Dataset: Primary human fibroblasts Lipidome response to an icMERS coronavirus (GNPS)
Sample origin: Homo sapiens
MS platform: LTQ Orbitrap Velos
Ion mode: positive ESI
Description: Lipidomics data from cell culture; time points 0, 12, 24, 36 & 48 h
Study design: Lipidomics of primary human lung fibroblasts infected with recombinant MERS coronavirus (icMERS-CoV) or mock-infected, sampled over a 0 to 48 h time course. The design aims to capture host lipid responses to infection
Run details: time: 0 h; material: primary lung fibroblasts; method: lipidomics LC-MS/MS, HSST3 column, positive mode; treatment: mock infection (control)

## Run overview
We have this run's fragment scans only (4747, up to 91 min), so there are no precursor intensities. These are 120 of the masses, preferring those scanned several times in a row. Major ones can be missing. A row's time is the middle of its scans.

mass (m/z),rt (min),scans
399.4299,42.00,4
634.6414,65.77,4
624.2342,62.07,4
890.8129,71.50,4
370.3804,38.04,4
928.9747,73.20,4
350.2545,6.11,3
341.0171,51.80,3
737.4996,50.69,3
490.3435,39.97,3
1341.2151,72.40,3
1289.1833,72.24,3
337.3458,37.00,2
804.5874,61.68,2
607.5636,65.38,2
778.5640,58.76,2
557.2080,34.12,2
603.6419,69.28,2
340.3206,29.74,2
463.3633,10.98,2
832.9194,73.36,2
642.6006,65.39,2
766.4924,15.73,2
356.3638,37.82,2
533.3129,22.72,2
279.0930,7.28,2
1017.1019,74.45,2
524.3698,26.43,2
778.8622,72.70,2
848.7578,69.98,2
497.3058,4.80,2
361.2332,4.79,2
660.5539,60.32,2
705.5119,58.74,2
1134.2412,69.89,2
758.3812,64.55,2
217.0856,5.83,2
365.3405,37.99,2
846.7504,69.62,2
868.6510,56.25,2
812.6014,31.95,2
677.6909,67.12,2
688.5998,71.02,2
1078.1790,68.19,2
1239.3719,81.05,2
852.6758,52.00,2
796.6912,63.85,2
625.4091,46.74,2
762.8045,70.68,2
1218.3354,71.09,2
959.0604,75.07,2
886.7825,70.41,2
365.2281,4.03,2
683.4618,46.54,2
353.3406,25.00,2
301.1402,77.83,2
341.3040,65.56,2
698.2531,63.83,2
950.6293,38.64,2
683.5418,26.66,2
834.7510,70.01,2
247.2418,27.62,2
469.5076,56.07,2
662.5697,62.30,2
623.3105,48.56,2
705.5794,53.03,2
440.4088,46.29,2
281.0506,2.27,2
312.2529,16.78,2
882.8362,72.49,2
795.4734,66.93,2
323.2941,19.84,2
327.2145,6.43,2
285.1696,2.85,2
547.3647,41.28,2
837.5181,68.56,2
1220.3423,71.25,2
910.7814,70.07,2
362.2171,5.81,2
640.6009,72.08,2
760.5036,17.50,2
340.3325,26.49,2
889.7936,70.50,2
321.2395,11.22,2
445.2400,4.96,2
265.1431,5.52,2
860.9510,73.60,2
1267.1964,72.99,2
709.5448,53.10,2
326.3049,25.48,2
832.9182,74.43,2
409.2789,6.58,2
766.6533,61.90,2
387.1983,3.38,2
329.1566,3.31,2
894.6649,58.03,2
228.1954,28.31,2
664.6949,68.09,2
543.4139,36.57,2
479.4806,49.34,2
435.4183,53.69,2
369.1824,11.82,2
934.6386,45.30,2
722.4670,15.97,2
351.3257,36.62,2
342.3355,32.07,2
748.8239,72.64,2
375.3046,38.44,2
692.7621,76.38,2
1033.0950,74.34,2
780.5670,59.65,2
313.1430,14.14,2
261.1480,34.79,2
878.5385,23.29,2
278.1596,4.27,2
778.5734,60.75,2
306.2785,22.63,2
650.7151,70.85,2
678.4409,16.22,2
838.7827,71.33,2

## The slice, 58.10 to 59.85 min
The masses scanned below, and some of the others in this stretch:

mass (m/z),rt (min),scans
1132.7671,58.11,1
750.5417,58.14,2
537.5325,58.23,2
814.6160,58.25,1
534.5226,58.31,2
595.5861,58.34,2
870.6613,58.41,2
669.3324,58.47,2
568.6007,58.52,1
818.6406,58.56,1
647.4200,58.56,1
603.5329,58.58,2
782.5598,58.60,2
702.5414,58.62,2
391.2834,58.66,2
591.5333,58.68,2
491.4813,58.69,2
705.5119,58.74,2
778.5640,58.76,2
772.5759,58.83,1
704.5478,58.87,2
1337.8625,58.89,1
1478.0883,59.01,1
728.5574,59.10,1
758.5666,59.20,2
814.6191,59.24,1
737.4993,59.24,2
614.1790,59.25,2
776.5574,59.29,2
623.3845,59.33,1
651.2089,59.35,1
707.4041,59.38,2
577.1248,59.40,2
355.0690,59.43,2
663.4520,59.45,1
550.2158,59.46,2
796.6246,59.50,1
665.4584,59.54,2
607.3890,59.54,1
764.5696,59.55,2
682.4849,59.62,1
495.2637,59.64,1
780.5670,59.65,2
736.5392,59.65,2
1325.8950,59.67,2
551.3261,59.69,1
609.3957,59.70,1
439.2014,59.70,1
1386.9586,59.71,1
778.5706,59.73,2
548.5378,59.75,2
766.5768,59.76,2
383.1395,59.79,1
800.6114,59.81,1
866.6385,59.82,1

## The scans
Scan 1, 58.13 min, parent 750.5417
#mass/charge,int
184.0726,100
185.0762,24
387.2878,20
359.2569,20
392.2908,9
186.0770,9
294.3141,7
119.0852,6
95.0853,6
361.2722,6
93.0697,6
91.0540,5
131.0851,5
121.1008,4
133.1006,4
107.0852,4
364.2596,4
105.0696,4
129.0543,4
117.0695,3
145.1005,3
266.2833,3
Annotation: Best ion formula, uncertain: C43H77NO7P+. (p = 0.82). Class: Glycerophospholipids.
Fragment ions: 91.0540 = C7H7+; 93.0697 = C7H9+; 95.0853 = C7H11+; 107.0852 = C8H11+; 119.0852 = C9H11+; 121.1008 = C9H13+; 131.0851 = C10H11+; 133.1006 = C10H13+; 184.0726 = C5H15NO4P+; 294.3141 = C20H40N+; 359.2569 = C23H35O3+; 361.2722 = C23H37O3+; 387.2878 = C25H39O3+

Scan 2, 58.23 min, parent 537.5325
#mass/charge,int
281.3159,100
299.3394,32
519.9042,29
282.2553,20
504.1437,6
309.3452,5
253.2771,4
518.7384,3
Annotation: The ion is C34H69N2O2+. This scan alone may not settle the call. Some main peaks are unassigned, so the spectrum may be mixed.

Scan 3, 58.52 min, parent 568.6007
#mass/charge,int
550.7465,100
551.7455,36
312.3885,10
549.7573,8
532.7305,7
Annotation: The ion is C37H78NO2+. This scan alone may not settle the call.

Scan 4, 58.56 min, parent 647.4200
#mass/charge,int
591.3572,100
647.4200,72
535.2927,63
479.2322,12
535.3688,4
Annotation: Losses from the precursor: C4H8 to 591.3572. Candidate ion formulas, none certain: C30H63O14+, score 0.39.

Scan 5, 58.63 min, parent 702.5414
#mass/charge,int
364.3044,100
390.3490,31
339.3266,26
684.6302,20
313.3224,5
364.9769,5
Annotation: Best ion formula, uncertain: C39H77NO7P+. This scan alone may not settle the call.

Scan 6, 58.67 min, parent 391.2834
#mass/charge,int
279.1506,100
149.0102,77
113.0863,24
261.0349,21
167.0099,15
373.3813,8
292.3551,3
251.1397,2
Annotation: Best ion formula, uncertain: C24H39O4+. This scan alone may not settle the call. Some main peaks are unassigned, so the spectrum may be mixed.

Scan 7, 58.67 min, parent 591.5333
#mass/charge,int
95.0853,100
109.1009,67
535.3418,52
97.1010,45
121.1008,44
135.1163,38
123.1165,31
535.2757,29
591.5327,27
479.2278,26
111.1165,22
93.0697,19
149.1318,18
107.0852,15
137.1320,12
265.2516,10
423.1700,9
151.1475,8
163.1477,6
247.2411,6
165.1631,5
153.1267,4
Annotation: Likely formula C38H72O5 ([M+H-H2O]+, ion C38H71O4+). (p = 0.92). Class: Glycerolipids.
Fragment ions: 93.0697 = C7H9+; 95.0853 = C7H11+; 97.1010 = C7H13+; 107.0852 = C8H11+; 109.1009 = C8H13+; 111.1165 = C8H15+; 121.1008 = C9H13+; 123.1165 = C9H15+; 135.1163 = C10H15+; 137.1320 = C10H17+; 149.1318 = C11H17+; 151.1475 = C11H19+; 153.1267 = C10H17O+; 163.1477 = C12H19+; 165.1631 = C12H21+; 247.2411 = C18H31+; 265.2516 = C18H33O+; 591.5327 = C38H71O4+ (precursor)

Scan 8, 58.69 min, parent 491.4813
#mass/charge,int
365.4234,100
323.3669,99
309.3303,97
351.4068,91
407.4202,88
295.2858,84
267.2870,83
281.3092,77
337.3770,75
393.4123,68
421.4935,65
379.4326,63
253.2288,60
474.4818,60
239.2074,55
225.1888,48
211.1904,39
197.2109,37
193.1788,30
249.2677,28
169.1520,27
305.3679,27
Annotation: Best ion formula, uncertain: C33H63O2+. This scan alone may not settle the call. Some main peaks are unassigned, so the spectrum may be mixed.

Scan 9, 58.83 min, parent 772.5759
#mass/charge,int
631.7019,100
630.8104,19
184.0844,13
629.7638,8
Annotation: Best ion formula, uncertain: C43H81NO8P+. The selected precursor is its M+2 isotope peak.

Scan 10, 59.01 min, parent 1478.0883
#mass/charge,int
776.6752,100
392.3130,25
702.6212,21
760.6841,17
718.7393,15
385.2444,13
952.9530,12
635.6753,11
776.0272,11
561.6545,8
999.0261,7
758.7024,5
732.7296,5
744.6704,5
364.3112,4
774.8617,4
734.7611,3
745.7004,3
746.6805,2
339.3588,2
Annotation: The ion is C82H156N2NaO14P2+. Another ion of the same compound would help confirm this. Some main peaks are unassigned, so the spectrum may be mixed.

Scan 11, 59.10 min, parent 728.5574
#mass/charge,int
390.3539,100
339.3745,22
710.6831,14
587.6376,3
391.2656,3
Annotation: Probably PE 36:1, C41H80NO8P, as [M+H-H2O]+. (p = 0.71).
Fragment ions: 390.3539 = C22H48NO4+

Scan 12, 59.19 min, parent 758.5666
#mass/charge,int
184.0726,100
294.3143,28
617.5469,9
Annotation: Best ion formula, uncertain: C42H81NO8P+. This scan alone may not settle the call. (p = 0.71).
Fragment ions: 184.0726 = C5H15NO4P+; 294.3143 = C20H40N+; 617.5469 = C40H73O4+ (C2H8NO4P lost)

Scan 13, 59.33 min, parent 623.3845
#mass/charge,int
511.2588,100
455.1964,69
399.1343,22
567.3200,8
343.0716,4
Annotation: Candidate ion formulas, none certain: C38H56O5P+, score 0.13.

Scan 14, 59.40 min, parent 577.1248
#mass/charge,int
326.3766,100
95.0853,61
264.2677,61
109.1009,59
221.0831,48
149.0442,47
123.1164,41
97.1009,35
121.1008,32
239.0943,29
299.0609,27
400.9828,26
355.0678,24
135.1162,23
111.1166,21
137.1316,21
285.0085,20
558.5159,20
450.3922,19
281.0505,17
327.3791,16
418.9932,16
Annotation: Fragments with one fitting formula: 137.1316 C10H17+, 135.1162 C10H15+, 123.1164 C9H15+, 121.1008 C9H13+, 111.1166 C8H15+, 109.1009 C8H13+, 97.1009 C7H13+, 95.0853 C7H11+.

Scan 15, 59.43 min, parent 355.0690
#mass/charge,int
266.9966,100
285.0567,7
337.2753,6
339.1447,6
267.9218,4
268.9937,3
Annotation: Likely siloxane background ion. This scan alone may not settle the call. (p = 0.93)

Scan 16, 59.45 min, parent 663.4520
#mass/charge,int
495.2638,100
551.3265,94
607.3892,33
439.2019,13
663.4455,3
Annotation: [M+H]+ of C42H63O4P; probably Tris(2,4-di-tert-butylphenyl)phosphate, CC(C)(C)c1ccc(OP(=O)(Oc2ccc(C(C)(C)C)cc2C(C)(C)C)Oc2ccc(C(C)(C)C)cc2C(C)(C)C)c(C(C)(C)C)c1 or a near isomer. (p = 0.75). Class: Organic phosphoric acids and derivatives.
Fragment ions: 439.2019 = C26H32O4P+; 495.2638 = C30H40O4P+ (C12H24 lost); 551.3265 = C34H48O4P+ (C8H16 lost); 607.3892 = C38H56O4P+ (C4H8 lost); 663.4455 = C42H64O4P+ (precursor)
Structure candidates for C42H63O4P [M+H]+, most likely first: Tris(2,4-di-tert-butylphenyl)phosphate, CC(C)(C)c1ccc(OP(=O)(Oc2ccc(C(C)(C)C)cc2C(C)(C)C)Oc2ccc(C(C)(C)C)cc2C(C)(C)C)c(C(C)(C)C)c1 (0.40); tris(3,5-ditert-butylphenyl) phosphate, CC(C)(C)c1cc(OP(=O)(Oc2cc(C(C)(C)C)cc(C(C)(C)C)c2)Oc2cc(C(C)(C)C)cc(C(C)(C)C)c2)cc(C(C)(C)C)c1 (0.04); none of these (0.56)

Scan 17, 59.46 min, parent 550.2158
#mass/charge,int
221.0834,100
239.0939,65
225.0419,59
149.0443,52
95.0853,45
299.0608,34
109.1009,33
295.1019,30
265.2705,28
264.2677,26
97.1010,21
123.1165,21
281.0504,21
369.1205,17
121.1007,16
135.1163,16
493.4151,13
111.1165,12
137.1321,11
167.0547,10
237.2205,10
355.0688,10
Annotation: Fragments with one fitting formula: 137.1321 C10H17+, 135.1163 C10H15+, 123.1165 C9H15+, 121.1007 C9H13+, 111.1165 C8H15+, 109.1009 C8H13+, 97.1010 C7H13+, 95.0853 C7H11+.

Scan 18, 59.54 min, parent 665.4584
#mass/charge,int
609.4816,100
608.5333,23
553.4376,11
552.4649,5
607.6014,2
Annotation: Best ion formula, uncertain: C42H64O4P+. The selected precursor is its M+2 isotope peak.

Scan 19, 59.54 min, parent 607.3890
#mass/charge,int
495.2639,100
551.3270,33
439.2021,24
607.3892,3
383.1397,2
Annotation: Likely formula C38H55O4P ([M+H]+, ion C38H56O4P+). (p = 0.88). Class: Organic phosphoric acids and derivatives.
Fragment ions: 439.2021 = C26H32O4P+ (C12H24 lost); 495.2639 = C30H40O4P+ (C8H16 lost); 551.3270 = C34H48O4P+ (C4H8 lost); 607.3892 = C38H56O4P+ (precursor)
Structure candidates for C38H55O4P [M+H]+, most likely first: CC(C)(C)c1ccc(OP(=O)(Oc2ccc(C(C)(C)C)cc2C(C)(C)C)Oc2ccc(C(C)(C)C)cc2C(C)(C)C)cc1 (in silico) (0.16); (2-tert-butylphenyl) bis(2,4-ditert-butylphenyl) phosphate, CC(C)(C)c1ccc(OP(=O)(Oc2ccccc2C(C)(C)C)Oc2ccc(C(C)(C)C)cc2C(C)(C)C)c(C(C)(C)C)c1 (0.04); none of these (0.80)

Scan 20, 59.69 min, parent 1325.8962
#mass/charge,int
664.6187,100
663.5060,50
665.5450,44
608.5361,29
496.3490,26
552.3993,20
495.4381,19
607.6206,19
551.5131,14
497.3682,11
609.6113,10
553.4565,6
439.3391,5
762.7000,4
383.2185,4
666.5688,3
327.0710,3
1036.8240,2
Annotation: Best ion formula, uncertain: C84H127O8P2+. Another ion of the same compound would help confirm this. Some main peaks are unassigned, so the spectrum may be mixed.

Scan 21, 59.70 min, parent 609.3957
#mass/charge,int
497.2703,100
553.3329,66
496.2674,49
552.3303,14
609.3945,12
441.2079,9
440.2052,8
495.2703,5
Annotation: Best ion formula, uncertain: C38H56O4P+. The selected precursor is its M+2 isotope peak.

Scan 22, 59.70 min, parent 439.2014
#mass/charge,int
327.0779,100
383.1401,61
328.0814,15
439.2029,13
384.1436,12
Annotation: Likely formula C26H31O4P ([M+H]+, ion C26H32O4P+). (p = 0.78).
Fragment ions: 327.0779 = C18H16O4P+ (C8H16 lost); 383.1401 = C22H24O4P+ (C4H8 lost); 439.2029 = C26H32O4P+ (precursor)

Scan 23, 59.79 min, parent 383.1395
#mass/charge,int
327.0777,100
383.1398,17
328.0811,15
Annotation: Likely formula C22H23O4P ([M+H]+, ion C22H24O4P+). This scan alone may not settle the call. (p = 0.92).
Fragment ions: 327.0777 = C18H16O4P+ (C4H8 lost); 383.1398 = C22H24O4P+ (precursor)
Structure candidates for C22H23O4P [M+H]+, most likely first: (2-tert-butylphenyl) diphenyl phosphate, CC(C)(C)c1ccccc1OP(=O)(Oc1ccccc1)Oc1ccccc1 (0.28); (4-tert-butylphenyl) diphenyl phosphate, CC(C)(C)c1ccc(OP(=O)(Oc2ccccc2)Oc2ccccc2)cc1 (0.20); none of these (0.52)

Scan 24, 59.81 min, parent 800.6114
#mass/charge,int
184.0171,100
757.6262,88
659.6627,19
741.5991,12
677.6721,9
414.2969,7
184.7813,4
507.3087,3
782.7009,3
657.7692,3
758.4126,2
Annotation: Best ion formula, uncertain: C45H87NO8P+. This scan alone may not settle the call.

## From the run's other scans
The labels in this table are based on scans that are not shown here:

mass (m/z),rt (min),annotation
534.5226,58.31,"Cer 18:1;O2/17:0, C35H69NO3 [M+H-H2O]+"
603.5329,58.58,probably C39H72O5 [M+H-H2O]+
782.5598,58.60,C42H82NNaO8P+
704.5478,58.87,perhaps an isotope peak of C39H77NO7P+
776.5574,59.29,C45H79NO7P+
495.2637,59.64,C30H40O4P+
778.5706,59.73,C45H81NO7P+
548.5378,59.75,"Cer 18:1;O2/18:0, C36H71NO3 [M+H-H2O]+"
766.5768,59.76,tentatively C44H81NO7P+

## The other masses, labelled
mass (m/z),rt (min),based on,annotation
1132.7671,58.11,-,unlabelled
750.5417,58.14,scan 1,tentatively C43H77NO7P+
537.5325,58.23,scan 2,probably C34H69N2O2+ (the spectrum may be mixed)
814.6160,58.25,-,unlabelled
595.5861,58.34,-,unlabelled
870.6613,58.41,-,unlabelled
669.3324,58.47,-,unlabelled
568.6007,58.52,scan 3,probably C37H78NO2+
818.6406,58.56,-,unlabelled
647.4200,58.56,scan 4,unlabelled
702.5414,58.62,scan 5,tentatively C39H77NO7P+
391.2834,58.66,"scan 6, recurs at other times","tentatively C24H39O4+ (the spectrum may be mixed) (perhaps background, or a peak's tail)"
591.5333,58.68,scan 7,probably C38H72O5 [M+H-H2O]+
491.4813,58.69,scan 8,tentatively C33H63O2+ (the spectrum may be mixed)
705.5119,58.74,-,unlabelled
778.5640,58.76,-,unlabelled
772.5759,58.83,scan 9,perhaps an isotope peak of C43H81NO8P+
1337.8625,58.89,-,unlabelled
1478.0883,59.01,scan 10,probably C82H156N2NaO14P2+ (the spectrum may be mixed)
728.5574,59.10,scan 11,"likely PE 36:1, C41H80NO8P [M+H-H2O]+"
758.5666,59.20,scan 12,tentatively C42H81NO8P+
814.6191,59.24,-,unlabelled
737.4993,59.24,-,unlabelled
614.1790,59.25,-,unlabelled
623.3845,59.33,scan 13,unlabelled
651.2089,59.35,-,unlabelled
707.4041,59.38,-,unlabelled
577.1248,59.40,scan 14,unlabelled
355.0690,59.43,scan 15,probably a siloxane background ion
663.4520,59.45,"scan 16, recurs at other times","likely Tris(2,4-di-tert-butylphenyl)phosphate or an isomer, C42H63O4P [M+H]+, usually a lab contaminant (perhaps background, or a peak's tail)"
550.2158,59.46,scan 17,unlabelled
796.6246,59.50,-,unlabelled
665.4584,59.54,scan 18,perhaps an isotope peak of C42H64O4P+
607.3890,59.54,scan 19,probably C38H55O4P [M+H]+
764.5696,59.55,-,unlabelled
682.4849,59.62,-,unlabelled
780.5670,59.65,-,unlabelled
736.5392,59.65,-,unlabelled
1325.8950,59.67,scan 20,tentatively C84H127O8P2+ (the spectrum may be mixed)
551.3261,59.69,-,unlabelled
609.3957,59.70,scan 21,perhaps an isotope peak of C38H56O4P+
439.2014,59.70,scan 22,probably C26H31O4P [M+H]+
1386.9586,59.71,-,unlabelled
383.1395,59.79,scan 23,probably C22H23O4P [M+H]+
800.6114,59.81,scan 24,tentatively C45H87NO8P+
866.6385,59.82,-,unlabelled